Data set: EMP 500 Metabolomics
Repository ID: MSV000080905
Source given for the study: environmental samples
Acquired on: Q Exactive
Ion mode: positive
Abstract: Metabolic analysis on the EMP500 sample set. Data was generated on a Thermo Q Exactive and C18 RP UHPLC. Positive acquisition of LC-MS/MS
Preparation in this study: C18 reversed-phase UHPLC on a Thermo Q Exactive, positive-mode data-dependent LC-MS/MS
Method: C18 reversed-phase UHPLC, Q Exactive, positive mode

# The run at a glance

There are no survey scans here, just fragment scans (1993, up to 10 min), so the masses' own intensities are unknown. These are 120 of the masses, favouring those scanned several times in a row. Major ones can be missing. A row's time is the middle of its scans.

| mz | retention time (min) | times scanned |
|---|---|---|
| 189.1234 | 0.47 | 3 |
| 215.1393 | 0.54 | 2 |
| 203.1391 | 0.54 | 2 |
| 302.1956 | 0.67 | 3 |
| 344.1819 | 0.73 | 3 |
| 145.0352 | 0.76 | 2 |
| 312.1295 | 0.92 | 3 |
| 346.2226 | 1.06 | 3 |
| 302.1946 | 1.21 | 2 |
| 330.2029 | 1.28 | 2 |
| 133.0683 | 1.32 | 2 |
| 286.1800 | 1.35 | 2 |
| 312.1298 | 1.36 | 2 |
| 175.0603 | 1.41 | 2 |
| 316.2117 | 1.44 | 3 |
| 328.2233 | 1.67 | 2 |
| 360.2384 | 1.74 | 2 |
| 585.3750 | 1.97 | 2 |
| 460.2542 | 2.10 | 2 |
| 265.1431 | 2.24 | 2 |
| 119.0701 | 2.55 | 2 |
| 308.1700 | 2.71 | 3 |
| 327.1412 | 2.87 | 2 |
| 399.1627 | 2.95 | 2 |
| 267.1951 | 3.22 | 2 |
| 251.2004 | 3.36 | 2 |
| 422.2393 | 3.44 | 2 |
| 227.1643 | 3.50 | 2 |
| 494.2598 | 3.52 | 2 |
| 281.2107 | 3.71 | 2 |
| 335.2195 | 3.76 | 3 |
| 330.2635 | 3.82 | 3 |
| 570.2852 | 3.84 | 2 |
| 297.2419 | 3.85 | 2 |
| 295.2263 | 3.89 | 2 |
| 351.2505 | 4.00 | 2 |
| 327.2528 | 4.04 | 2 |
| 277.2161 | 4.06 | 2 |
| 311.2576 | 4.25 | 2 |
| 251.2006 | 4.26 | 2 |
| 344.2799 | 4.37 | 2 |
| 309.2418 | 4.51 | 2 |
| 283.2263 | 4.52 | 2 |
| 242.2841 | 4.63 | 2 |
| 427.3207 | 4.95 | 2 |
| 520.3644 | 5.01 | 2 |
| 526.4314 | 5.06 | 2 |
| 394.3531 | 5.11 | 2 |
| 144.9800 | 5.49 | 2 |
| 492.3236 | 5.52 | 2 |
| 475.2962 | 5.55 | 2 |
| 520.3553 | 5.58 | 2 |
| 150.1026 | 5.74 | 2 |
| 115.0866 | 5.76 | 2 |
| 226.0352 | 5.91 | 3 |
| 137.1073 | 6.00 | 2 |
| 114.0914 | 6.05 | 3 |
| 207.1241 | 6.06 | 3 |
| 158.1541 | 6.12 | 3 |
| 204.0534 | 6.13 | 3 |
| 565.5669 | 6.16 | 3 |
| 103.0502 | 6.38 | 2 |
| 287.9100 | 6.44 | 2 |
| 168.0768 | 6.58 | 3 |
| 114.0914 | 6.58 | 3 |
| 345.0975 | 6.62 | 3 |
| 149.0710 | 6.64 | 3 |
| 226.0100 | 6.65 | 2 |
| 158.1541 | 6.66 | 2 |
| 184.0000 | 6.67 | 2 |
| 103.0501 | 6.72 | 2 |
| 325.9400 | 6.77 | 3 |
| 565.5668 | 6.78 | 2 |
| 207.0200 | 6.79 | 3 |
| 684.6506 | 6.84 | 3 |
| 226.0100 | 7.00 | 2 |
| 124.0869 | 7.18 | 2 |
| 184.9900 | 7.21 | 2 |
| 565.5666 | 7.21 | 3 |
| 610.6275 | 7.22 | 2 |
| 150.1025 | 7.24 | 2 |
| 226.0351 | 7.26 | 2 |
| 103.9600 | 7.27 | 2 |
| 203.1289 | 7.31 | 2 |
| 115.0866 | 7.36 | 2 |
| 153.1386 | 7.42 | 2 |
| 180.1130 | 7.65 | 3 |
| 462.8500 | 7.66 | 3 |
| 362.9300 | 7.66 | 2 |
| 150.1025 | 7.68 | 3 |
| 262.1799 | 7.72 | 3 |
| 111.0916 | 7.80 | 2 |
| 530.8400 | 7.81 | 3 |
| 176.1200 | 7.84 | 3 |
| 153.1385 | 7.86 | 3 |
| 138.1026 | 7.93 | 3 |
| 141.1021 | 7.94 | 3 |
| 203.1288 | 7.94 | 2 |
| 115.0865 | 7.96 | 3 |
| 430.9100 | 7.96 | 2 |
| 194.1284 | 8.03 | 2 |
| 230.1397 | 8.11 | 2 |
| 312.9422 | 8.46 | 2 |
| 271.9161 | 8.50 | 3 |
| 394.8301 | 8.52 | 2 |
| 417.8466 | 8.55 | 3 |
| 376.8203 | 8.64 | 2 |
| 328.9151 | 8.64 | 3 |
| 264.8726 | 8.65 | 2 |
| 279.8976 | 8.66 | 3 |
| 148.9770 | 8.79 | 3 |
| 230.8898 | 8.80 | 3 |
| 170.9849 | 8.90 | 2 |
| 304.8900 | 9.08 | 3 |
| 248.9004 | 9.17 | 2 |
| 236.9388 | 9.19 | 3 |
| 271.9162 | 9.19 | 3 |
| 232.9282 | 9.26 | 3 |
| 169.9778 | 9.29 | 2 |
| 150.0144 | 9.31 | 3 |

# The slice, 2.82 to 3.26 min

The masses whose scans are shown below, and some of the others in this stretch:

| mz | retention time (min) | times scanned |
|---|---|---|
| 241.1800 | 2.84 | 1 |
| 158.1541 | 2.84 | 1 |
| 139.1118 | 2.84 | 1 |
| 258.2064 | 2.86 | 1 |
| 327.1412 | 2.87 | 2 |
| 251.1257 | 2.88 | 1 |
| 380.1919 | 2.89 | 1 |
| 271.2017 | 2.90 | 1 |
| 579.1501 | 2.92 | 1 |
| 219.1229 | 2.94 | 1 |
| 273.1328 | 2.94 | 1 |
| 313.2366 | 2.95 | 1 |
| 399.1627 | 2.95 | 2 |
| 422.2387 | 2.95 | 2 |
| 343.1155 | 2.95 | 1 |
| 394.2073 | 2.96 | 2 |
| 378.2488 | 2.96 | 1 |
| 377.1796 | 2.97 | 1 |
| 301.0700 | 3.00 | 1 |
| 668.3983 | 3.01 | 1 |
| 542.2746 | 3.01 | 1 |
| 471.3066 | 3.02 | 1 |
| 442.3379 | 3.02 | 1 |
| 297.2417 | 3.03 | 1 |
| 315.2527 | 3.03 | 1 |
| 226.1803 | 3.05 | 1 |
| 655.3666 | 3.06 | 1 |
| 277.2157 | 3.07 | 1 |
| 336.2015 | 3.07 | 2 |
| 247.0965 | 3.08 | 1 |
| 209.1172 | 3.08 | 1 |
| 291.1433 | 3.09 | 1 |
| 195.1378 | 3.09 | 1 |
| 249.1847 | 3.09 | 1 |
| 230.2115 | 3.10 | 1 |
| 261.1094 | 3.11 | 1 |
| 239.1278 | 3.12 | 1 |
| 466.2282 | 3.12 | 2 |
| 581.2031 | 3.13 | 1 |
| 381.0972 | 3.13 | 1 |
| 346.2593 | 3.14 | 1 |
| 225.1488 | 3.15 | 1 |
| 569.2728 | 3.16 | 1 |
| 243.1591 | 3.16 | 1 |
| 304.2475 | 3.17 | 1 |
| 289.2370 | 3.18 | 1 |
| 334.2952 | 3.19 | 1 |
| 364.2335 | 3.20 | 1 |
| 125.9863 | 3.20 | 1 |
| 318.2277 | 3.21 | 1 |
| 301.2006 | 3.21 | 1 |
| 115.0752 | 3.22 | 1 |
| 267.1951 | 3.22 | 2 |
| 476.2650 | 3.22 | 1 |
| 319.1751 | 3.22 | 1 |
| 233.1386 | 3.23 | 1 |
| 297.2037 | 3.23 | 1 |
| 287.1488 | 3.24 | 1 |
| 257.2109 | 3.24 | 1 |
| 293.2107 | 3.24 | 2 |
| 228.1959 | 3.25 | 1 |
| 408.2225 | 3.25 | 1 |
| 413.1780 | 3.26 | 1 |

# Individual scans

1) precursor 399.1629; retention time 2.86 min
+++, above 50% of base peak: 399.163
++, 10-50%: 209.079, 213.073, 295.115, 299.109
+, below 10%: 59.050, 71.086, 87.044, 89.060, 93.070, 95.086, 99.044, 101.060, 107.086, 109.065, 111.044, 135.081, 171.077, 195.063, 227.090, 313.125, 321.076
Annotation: Likely formula C17H28O9 ([M+Na]+, ion C17H28NaO9+). Estimated probability 0.90. Likely class: Carboxylic acids and derivatives.
Annotated peaks: 59.050 C3H7O+; 71.086 C5H11+; 87.044 C4H7O2+; 89.060 C4H9O2+; 93.070 C7H9+; 95.086 C7H11+; 99.044 C5H7O2+; 101.060 C5H9O2+; 107.086 C8H11+; 109.065 C7H9O+; 111.044 C6H7O2+; 135.081 C9H11O+; 195.063 C8H12NaO4+; 209.079 C9H14NaO4+; 213.073 C8H14NaO5+; 227.090 C9H16NaO5+; 295.115 C13H20NaO6+; 299.109 C12H20NaO7+; 313.125 C13H22NaO7+ loss of C4H6O2; 399.163 C17H28NaO9+ precursor
Candidates for C17H28O9 [M+Na]+, with the chance of each: COC(=O)CC(C)OC(=O)CC(C)OC(=O)CC(C)OC(=O)CC(C)O (in silico): 20%; something else: 80%

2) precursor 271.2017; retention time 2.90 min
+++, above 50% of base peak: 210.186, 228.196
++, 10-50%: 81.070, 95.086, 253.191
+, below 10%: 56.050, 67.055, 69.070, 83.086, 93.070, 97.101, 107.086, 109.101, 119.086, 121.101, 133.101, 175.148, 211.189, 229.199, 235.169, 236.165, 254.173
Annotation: Likely formula C14H26N2O3 ([M+H]+, ion C14H27N2O3+). Estimated probability 0.93.
Annotated peaks: 67.055 C5H7+; 81.070 C6H9+; 83.086 C6H11+; 93.070 C7H9+; 95.086 C7H11+; 109.101 C8H13+; 121.101 C9H13+; 133.101 C10H13+; 175.148 C13H19+; 210.186 C13H24NO+ loss of CH3NO2; 228.196 C13H26NO2+ loss of HNCO; 236.165 C14H22NO2+ loss of H2O + NH3; 253.191 C14H25N2O2+ loss of H2O

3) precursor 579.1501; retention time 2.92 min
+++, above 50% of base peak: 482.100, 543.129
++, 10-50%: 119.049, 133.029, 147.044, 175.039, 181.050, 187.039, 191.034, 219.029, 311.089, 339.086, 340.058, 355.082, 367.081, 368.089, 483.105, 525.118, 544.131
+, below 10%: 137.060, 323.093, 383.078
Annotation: Likely formula C30H26O12 ([M+H]+, ion C30H27O12+). Estimated probability 0.98.
Annotated peaks: 119.049 C8H7O+; 133.029 C8H5O2+; 137.060 C8H9O2+; 147.044 C9H7O2+; 175.039 C10H7O3+; 181.050 C9H9O4+; 187.039 C11H7O3+; 191.034 C10H7O4+; 219.029 C11H7O5+; 323.093 C19H15O5+; 339.086 C19H15O6+; 340.058 C18H12O7+•; 355.082 C19H15O7+; 367.081 C20H15O7+; 368.089 C20H16O7+•; 383.078 C20H15O8+; 482.100 C28H18O8+•; 525.118 C30H21O9+ loss of 3 H2O; 543.129 C30H23O10+ loss of 2 H2O
Candidates for C30H26O12 [M+H]+, with the chance of each: COc1cc(O)c(C(=O)O)c(-c2c(C)cc(O)c(O)c2-c2c(O)c(O)cc(C)c2-c2cc(OC)cc(O)c2C(=O)O)c1: 15%; COc1cc(C=CC(=O)O)cc(C(=Cc2cc(OC)c(O)c(-c3cc(C=CC(=O)O)cc(OC)c3O)c2)C(=O)O)c1O: 13%; something else: 72%

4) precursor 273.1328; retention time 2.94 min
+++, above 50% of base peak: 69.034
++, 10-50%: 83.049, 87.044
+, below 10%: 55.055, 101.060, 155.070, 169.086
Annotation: Likely formula C13H20O6 ([M+H]+, ion C13H21O6+). Estimated probability 0.76.
Annotated peaks: 55.055 C4H7+; 69.034 C4H5O+; 83.049 C5H7O+; 87.044 C4H7O2+; 101.060 C5H9O2+
Candidates for C13H20O6 [M+H]+, with the chance of each: CC1CCC(=O)OC(C)CC(=O)OC(C)CC(=O)O1 (in silico): 15%; CC1CC(=O)OC(CCCC2OC(=O)CC(C)O2)O1: 11%; CCC1CC(=O)OC(C)CC(=O)OC(C)CC(=O)O1: 5%; C=C(C)C(=O)OCC(CO)(CO)COC(=O)C(=C)C: 4%; something else: 65%

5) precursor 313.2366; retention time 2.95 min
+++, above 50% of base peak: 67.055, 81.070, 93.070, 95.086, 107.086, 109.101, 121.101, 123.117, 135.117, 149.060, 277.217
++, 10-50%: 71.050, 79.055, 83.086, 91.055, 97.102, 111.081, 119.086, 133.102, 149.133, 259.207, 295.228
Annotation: Ion formula C18H33O4+; adduct and structure open. Estimated probability 1.00.
Annotated peaks: 67.055 C5H7+; 71.050 C4H7O+; 79.055 C6H7+; 81.070 C6H9+; 83.086 C6H11+; 91.055 C7H7+; 93.070 C7H9+; 95.086 C7H11+; 97.102 C7H13+; 107.086 C8H11+; 109.101 C8H13+; 111.081 C7H11O+; 119.086 C9H11+; 121.101 C9H13+; 123.117 C9H15+; 133.102 C10H13+; 135.117 C10H15+; 149.060 C9H9O2+; 149.133 C11H17+; 259.207 C18H27O+ loss of 3 H2O; 277.217 C18H29O2+ loss of 2 H2O; 295.228 C18H31O3+ loss of H2O

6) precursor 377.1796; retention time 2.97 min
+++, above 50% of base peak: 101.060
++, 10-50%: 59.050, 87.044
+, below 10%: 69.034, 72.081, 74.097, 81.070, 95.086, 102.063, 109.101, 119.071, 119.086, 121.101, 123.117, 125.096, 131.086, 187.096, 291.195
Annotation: Elutes with scan 1, and the two masses fit one molecule, C17H28O9, as [M+Na]+ there and [M+H]+ here. So this ion is probably C17H29O9+.
Annotated peaks: 59.050 C3H7O+; 69.034 C4H5O+; 87.044 C4H7O2+; 101.060 C5H9O2+; 119.071 C5H11O3+; 187.096 C9H15O4+
Candidates for C17H28O9 [M+H]+, with the chance of each: COC(=O)CC(C)OC(=O)CC(C)OC(=O)CC(C)OC(=O)CC(C)O (in silico): 10%; COC(C)CC(=O)OC(C)CC(=O)OC(C)CC(=O)OC(C)CC(=O)O (in silico): 6%; something else: 84%

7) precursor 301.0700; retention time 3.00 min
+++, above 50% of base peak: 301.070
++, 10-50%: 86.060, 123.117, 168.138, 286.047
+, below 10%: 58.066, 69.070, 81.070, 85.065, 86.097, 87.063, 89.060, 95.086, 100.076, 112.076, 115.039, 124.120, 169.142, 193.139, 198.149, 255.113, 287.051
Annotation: Tentative composition C16H13O6+. This scan alone may not settle the call.

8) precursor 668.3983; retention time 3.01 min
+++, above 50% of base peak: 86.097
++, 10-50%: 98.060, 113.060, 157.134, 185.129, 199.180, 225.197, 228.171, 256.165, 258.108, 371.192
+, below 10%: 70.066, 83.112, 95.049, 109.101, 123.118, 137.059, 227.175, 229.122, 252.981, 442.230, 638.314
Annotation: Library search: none. Formula: undetermined. Small ions: 123.118 C9H15+, 109.101 C8H13+, 95.049 C6H7O+, 86.097 C5H12N+, 70.066 C4H8N+.

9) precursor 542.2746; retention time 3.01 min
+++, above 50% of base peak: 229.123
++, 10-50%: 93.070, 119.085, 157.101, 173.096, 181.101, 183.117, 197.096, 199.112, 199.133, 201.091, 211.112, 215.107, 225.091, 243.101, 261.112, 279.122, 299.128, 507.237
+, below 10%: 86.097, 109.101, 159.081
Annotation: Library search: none. Candidate ion formulas, none certain: C30H40NO8+ 0.66. Assuming C30H40NO8+: assigned product ions: 507.237 C30H35O7+, 299.128 C18H19O4+, 279.122 C15H19O5+, 261.112 C15H17O4+, 243.101 C15H15O3+, 229.123 C15H17O2+, 225.091 C15H13O2+, 215.107 C14H15O2+, 211.112 C15H15O+, 201.091 C13H13O2+, 199.133 C11H19O3+, 199.112 C14H15O+, 197.096 C14H13O+, 183.117 C14H15+, 181.101 C14H13+, 173.096 C12H13O+, 159.081 C11H11O+, 157.101 C12H13+, 119.085 C9H11+, 109.101 C8H13+, 93.070 C7H9+. Neutral losses: H2O + NH3 to 507.237.

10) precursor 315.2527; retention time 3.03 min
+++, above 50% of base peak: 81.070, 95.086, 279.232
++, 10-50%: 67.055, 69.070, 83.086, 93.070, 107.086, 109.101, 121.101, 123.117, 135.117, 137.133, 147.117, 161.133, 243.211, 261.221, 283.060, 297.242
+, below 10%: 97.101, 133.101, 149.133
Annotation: Likely formula C18H34O4 ([M+H]+, ion C18H35O4+). Estimated probability 0.81.
Annotated peaks: 67.055 C5H7+; 69.070 C5H9+; 81.070 C6H9+; 83.086 C6H11+; 93.070 C7H9+; 95.086 C7H11+; 97.101 C7H13+; 107.086 C8H11+; 109.101 C8H13+; 121.101 C9H13+; 123.117 C9H15+; 133.101 C10H13+; 135.117 C10H15+; 137.133 C10H17+; 147.117 C11H15+; 149.133 C11H17+; 161.133 C12H17+; 243.211 C18H27+; 261.221 C18H29O+ loss of 3 H2O; 279.232 C18H31O2+ loss of 2 H2O; 297.242 C18H33O3+ loss of H2O
Candidates for C18H34O4 [M+H]+, with the chance of each: 18-hydroxy-(9,10)-epoxy-octadecanoate, O=C(O)CCCCCCCC1OC1CCCCCCCCO: 10%; something else: 90%

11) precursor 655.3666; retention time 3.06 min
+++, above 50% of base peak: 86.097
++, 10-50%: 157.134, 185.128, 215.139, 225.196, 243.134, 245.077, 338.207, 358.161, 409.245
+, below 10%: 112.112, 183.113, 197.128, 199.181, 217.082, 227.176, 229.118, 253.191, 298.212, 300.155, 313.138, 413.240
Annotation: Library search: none. Formula: undetermined. Small ions: 112.112 C7H14N+, 86.097 C5H12N+.

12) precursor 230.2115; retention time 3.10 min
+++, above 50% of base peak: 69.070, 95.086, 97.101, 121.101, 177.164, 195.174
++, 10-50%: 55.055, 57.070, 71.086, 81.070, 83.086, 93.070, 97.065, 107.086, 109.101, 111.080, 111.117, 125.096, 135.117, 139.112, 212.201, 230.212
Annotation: Ion formula C13H28NO2+; adduct and structure open. Estimated probability 0.99. Likely class: Fatty Acyls.
Annotated peaks: 55.055 C4H7+; 57.070 C4H9+; 69.070 C5H9+; 71.086 C5H11+; 81.070 C6H9+; 83.086 C6H11+; 93.070 C7H9+; 95.086 C7H11+; 97.065 C6H9O+; 97.101 C7H13+; 107.086 C8H11+; 109.101 C8H13+; 111.080 C7H11O+; 111.117 C8H15+; 121.101 C9H13+; 125.096 C8H13O+; 135.117 C10H15+; 177.164 C13H21+ loss of 2 H2O + NH3; 195.174 C13H23O+ loss of H2O + NH3; 212.201 C13H26NO+ loss of H2O; 230.212 C13H28NO2+ precursor

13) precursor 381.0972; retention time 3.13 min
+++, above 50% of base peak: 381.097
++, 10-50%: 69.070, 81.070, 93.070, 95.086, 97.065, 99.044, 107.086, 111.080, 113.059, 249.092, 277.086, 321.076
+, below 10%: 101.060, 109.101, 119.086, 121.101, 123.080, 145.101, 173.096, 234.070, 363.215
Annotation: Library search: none. Candidate ion formulas, none certain: C21H17O7+ 0.81. Assuming C21H17O7+: peaks explained: 321.076 C19H13O5+, 277.086 C18H13O3+, 249.092 C17H13O2+, 119.086 C9H11+, 113.059 C6H9O2+, 101.060 C5H9O2+, 99.044 C5H7O2+, 97.065 C6H9O+, 93.070 C7H9+, 81.070 C6H9+, 69.070 C5H9+. Neutral losses: C2H4O2 to 321.076.

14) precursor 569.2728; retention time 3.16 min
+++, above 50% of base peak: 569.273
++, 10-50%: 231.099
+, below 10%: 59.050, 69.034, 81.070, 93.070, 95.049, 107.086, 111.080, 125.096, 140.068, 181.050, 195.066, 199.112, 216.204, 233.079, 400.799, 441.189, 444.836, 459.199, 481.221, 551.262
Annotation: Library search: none. Candidate ion formulas, none certain: C25H46O12P+ 0.68; C30H42NaO9+ 0.16. If right, neutral C25H45O12P, [M+H]+. Assuming C25H46O12P+: assigned ions: 551.262 C25H44O11P+, 481.221 C21H38O10P+, 459.199 C18H36O11P+, 441.189 C18H34O10P+, 233.079 C6H18O7P+, 231.099 C7H20O6P+, 199.112 C14H15O+, 195.066 C10H11O4+, 181.050 C9H9O4+, 125.096 C8H13O+, 111.080 C7H11O+, 107.086 C8H11+, 95.049 C6H7O+, 93.070 C7H9+, 81.070 C6H9+, 69.034 C4H5O+, 59.050 C3H7O+. Neutral losses: H2O to 551.262.

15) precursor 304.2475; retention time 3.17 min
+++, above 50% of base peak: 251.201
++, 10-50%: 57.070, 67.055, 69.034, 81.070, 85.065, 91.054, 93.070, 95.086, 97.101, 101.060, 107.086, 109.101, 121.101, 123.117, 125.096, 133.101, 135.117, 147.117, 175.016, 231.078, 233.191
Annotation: Likely formula C16H30O4 ([M+NH4]+, ion C16H34NO4+). Estimated probability 0.93.
Annotated peaks: 57.070 C4H9+; 67.055 C5H7+; 69.034 C4H5O+; 81.070 C6H9+; 85.065 C5H9O+; 91.054 C7H7+; 93.070 C7H9+; 95.086 C7H11+; 97.101 C7H13+; 101.060 C5H9O2+; 107.086 C8H11+; 109.101 C8H13+; 121.101 C9H13+; 123.117 C9H15+; 125.096 C8H13O+; 133.101 C10H13+; 135.117 C10H15+; 147.117 C11H15+; 233.191 C16H25O+; 251.201 C16H27O2+ loss of 2 H2O + NH3

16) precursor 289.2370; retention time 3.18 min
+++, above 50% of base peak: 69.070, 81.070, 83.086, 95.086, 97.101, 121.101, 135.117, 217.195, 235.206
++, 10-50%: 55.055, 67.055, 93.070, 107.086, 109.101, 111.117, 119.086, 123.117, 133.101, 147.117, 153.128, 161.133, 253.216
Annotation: Likely formula C16H32O4 ([M+H]+, ion C16H33O4+). Estimated probability 1.00. Likely class: Fatty Acyls.
Annotated peaks: 55.055 C4H7+; 67.055 C5H7+; 69.070 C5H9+; 81.070 C6H9+; 83.086 C6H11+; 93.070 C7H9+; 95.086 C7H11+; 97.101 C7H13+; 107.086 C8H11+; 109.101 C8H13+; 111.117 C8H15+; 119.086 C9H11+; 121.101 C9H13+; 123.117 C9H15+; 133.101 C10H13+; 135.117 C10H15+; 147.117 C11H15+; 153.128 C10H17O+; 217.195 C16H25+; 235.206 C16H27O+ loss of 3 H2O; 253.216 C16H29O2+ loss of 2 H2O
Candidates for C16H32O4 [M+H]+, with the chance of each: 10,16-dihydroxyhexadecanoic acid, O=C(O)CCCCCCCCC(O)CCCCCCO: 13%; 9,16-dihydroxy-palmitic acid, O=C(O)CCCCCCCC(O)CCCCCCCO: 5%; 11,16-dihydroxyhexadecanoic acid, O=C(O)CCCCCCCCCC(O)CCCCCO: 3%; something else: 79%

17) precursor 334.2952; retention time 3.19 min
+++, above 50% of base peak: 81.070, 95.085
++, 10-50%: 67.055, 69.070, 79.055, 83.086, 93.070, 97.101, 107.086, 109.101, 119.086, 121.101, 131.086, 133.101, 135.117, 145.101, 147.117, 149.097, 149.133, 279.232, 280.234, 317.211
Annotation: Ion formula C18H40NO4+; adduct and structure open. Another ion of the same compound would help confirm this. Estimated probability 0.94.
Annotated peaks: 67.055 C5H7+; 69.070 C5H9+; 79.055 C6H7+; 81.070 C6H9+; 83.086 C6H11+; 93.070 C7H9+; 95.085 C7H11+; 97.101 C7H13+; 107.086 C8H11+; 109.101 C8H13+; 119.086 C9H11+; 121.101 C9H13+; 131.086 C10H11+; 133.101 C10H13+; 135.117 C10H15+; 145.101 C11H13+; 147.117 C11H15+; 149.097 C10H13O+; 149.133 C11H17+

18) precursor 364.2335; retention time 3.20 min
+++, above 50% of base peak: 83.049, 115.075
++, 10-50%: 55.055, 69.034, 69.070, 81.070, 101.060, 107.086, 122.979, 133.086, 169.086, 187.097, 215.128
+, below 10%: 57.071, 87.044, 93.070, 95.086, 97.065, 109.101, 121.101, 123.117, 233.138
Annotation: Likely formula C17H30O7 ([M+NH4]+, ion C17H34NO7+). Estimated probability 0.96.
Annotated peaks: 55.055 C4H7+; 57.071 C4H9+; 69.034 C4H5O+; 69.070 C5H9+; 81.070 C6H9+; 83.049 C5H7O+; 87.044 C4H7O2+; 93.070 C7H9+; 95.086 C7H11+; 97.065 C6H9O+; 101.060 C5H9O2+; 107.086 C8H11+; 109.101 C8H13+; 115.075 C6H11O2+; 121.101 C9H13+; 123.117 C9H15+; 133.086 C6H13O3+; 169.086 C9H13O3+; 187.097 C9H15O4+; 215.128 C11H19O4+; 233.138 C11H21O5+

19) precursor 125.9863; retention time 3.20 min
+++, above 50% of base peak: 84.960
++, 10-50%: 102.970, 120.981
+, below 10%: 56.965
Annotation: Probably not a sample metabolite as such: calcium adduct ion, CaC3H4NO2+. Estimated probability 0.65.

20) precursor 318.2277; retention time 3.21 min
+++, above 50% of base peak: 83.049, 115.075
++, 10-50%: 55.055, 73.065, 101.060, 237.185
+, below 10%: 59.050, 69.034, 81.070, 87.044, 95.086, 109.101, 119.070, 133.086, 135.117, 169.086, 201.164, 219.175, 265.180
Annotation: Tentative composition C16H32NO5+. Estimated probability 0.63.
Annotated peaks: 55.055 C4H7+; 69.034 C4H5O+; 73.065 C4H9O+; 81.070 C6H9+; 83.049 C5H7O+; 87.044 C4H7O2+; 101.060 C5H9O2+; 115.075 C6H11O2+; 133.086 C6H13O3+; 201.164 C15H21+; 219.175 C15H23O+; 237.185 C15H25O2+

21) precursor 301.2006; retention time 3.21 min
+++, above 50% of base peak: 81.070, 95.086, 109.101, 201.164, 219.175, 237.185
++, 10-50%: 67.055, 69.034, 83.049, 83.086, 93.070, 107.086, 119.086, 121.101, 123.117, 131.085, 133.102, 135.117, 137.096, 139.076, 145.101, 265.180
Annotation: Likely formula C16H28O5 ([M+H]+, ion C16H29O5+). Estimated probability 0.96.
Annotated peaks: 67.055 C5H7+; 69.034 C4H5O+; 81.070 C6H9+; 83.049 C5H7O+; 83.086 C6H11+; 93.070 C7H9+; 95.086 C7H11+; 107.086 C8H11+; 109.101 C8H13+; 119.086 C9H11+; 121.101 C9H13+; 123.117 C9H15+; 131.085 C10H11+; 133.102 C10H13+; 135.117 C10H15+; 137.096 C9H13O+; 139.076 C8H11O2+; 145.101 C11H13+; 201.164 C15H21+; 219.175 C15H23O+; 237.185 C15H25O2+ loss of CH2O2 + H2O; 265.180 C16H25O3+ loss of 2 H2O
Candidates for C16H28O5 [M+H]+, with the chance of each: O=C(O)CCCCCCCC(=O)CCCCCCC(=O)O (in silico): 11%; something else: 89%

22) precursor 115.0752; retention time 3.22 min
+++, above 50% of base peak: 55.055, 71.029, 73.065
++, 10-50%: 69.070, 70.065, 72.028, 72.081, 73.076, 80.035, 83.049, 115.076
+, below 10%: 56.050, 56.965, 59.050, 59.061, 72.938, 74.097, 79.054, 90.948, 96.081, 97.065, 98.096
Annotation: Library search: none. Formula: undetermined. Neutral losses: CH4O to 83.049, C2H2O to 73.065, CH2O2 to 69.070, C2H4O2 to 55.055. Small ions: 83.049 C5H7O+, 73.076 C3H9N2+, 73.065 C4H9O+, 70.065 C4H8N+, 69.070 C5H9+, 59.061 C2H7N2+, 56.050 C3H6N+, 55.055 C4H7+.

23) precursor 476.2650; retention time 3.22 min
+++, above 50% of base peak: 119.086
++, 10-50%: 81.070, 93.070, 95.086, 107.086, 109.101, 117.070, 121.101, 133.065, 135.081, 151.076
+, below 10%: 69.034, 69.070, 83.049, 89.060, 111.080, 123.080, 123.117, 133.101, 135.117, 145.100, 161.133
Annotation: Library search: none. Candidate ion formulas, none certain: C26H38NO7+ 0.72. Assuming C26H38NO7+: peaks explained: 161.133 C12H17+, 151.076 C9H11O2+, 145.100 C11H13+, 135.117 C10H15+, 135.081 C9H11O+, 133.101 C10H13+, 133.065 C9H9O+, 123.117 C9H15+, 123.080 C8H11O+, 121.101 C9H13+, 119.086 C9H11+, 117.070 C9H9+, 111.080 C7H11O+, 109.101 C8H13+, 107.086 C8H11+, 95.086 C7H11+, 93.070 C7H9+, 83.049 C5H7O+, 81.070 C6H9+, 69.070 C5H9+, 69.034 C4H5O+.

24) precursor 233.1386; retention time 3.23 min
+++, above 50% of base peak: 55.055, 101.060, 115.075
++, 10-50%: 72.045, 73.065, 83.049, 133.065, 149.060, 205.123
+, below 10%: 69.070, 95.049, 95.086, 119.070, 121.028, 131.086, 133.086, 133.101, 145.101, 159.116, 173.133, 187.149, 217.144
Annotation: Likely formula C11H20O5 ([M+H]+, ion C11H21O5+). Estimated probability 0.94.
Annotated peaks: 55.055 C4H7+; 73.065 C4H9O+; 83.049 C5H7O+; 95.049 C6H7O+; 101.060 C5H9O2+; 115.075 C6H11O2+; 121.028 C7H5O2+; 133.065 C9H9O+; 133.086 C6H13O3+; 149.060 C9H9O2+

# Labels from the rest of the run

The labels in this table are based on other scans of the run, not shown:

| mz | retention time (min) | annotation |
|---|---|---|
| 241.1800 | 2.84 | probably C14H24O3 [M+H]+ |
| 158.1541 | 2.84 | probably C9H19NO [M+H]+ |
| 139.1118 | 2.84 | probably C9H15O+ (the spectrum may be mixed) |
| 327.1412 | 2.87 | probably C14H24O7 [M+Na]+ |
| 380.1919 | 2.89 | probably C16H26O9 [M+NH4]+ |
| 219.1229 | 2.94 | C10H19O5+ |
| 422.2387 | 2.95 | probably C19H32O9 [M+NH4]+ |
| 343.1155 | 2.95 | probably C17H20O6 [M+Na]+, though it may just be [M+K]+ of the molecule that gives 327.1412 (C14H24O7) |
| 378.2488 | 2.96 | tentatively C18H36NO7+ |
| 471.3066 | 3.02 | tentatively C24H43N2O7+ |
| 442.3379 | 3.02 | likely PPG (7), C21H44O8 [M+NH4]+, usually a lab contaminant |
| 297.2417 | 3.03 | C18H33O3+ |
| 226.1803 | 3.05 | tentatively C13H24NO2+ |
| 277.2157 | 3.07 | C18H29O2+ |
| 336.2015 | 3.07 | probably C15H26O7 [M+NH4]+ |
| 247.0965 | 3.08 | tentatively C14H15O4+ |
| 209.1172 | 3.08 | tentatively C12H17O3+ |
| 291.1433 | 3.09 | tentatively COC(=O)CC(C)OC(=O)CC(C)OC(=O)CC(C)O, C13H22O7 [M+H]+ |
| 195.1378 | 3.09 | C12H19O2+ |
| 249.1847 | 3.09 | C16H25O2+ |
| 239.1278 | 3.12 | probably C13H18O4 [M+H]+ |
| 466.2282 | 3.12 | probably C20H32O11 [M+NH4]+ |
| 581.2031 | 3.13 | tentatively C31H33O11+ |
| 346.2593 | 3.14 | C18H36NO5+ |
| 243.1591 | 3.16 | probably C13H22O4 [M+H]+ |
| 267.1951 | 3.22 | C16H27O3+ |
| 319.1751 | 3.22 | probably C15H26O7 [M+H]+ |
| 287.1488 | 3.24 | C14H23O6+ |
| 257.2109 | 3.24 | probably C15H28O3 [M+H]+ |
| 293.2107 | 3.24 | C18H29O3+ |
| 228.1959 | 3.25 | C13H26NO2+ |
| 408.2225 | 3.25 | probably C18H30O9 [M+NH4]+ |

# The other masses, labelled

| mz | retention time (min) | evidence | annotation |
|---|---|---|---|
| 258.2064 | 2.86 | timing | probably [M+NH4]+ of the molecule that gives 241.1800 (C14H24O3) |
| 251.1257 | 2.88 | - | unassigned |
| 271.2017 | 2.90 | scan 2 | probably C14H26N2O3 [M+H]+ |
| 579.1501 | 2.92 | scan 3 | probably C30H26O12 [M+H]+ |
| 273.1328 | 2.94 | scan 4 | probably C13H20O6 [M+H]+ |
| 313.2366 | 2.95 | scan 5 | C18H33O4+ |
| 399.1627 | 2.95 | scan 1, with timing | probably [M+Na]+ of the molecule that gives 377.1796 (C17H28O9) |
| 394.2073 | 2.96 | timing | probably [M+NH4]+ of the molecule that gives 377.1796 (C17H28O9) |
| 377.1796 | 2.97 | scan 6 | probably C17H28O9 [M+H]+ |
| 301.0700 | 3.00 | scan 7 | tentatively C16H13O6+ |
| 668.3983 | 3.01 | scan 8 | unassigned |
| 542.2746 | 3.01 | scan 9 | unassigned |
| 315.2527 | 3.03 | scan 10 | probably C18H34O4 [M+H]+ |
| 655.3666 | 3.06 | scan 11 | unassigned |
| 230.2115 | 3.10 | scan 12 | C13H28NO2+ |
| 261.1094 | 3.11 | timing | probably [M+Na]+ of the molecule that gives 239.1278 (C13H18O4) |
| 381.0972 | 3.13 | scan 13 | unassigned |
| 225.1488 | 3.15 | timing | probably [M+H-H2O]+ of the molecule that gives 243.1591 (C13H22O4) |
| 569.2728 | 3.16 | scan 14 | unassigned |
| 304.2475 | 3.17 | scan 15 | probably C16H30O4 [M+NH4]+ |
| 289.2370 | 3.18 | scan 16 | probably C16H32O4 [M+H]+ |
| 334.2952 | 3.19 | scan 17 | probably C18H40NO4+ |
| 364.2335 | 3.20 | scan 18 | probably C17H30O7 [M+NH4]+ |
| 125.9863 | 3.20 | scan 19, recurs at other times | probably a calcium adduct ion (perhaps background, or a peak's tail) |
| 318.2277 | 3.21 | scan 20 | tentatively C16H32NO5+ |
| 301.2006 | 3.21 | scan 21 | probably C16H28O5 [M+H]+ |
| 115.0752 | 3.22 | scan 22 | unassigned |
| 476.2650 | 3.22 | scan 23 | unassigned |
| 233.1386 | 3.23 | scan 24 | probably C11H20O5 [M+H]+ |
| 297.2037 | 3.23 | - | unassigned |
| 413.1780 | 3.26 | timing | probably [M+Na]+ of the molecule that gives 408.2225 (C18H30O9) |

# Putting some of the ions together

- At 2.84 min, 2 masses probably come from one molecule, C14H24O3: 241.1800 [M+H]+ and 258.2064 [M+NH4]+.
- At 2.97 min, 3 masses probably come from one molecule, C17H28O9: 377.1796 [M+H]+, 399.1627 [M+Na]+ and 394.2073 [M+NH4]+.
- At 3.12 min, 2 masses probably come from one molecule, C13H18O4: 239.1278 [M+H]+ and 261.1094 [M+Na]+.
- At 3.16 min, 2 masses probably come from one molecule, C13H22O4: 243.1591 [M+H]+ and 225.1488 [M+H-H2O]+.
- At 3.25 min, 2 masses probably come from one molecule, C18H30O9: 408.2225 [M+NH4]+ and 413.1780 [M+Na]+.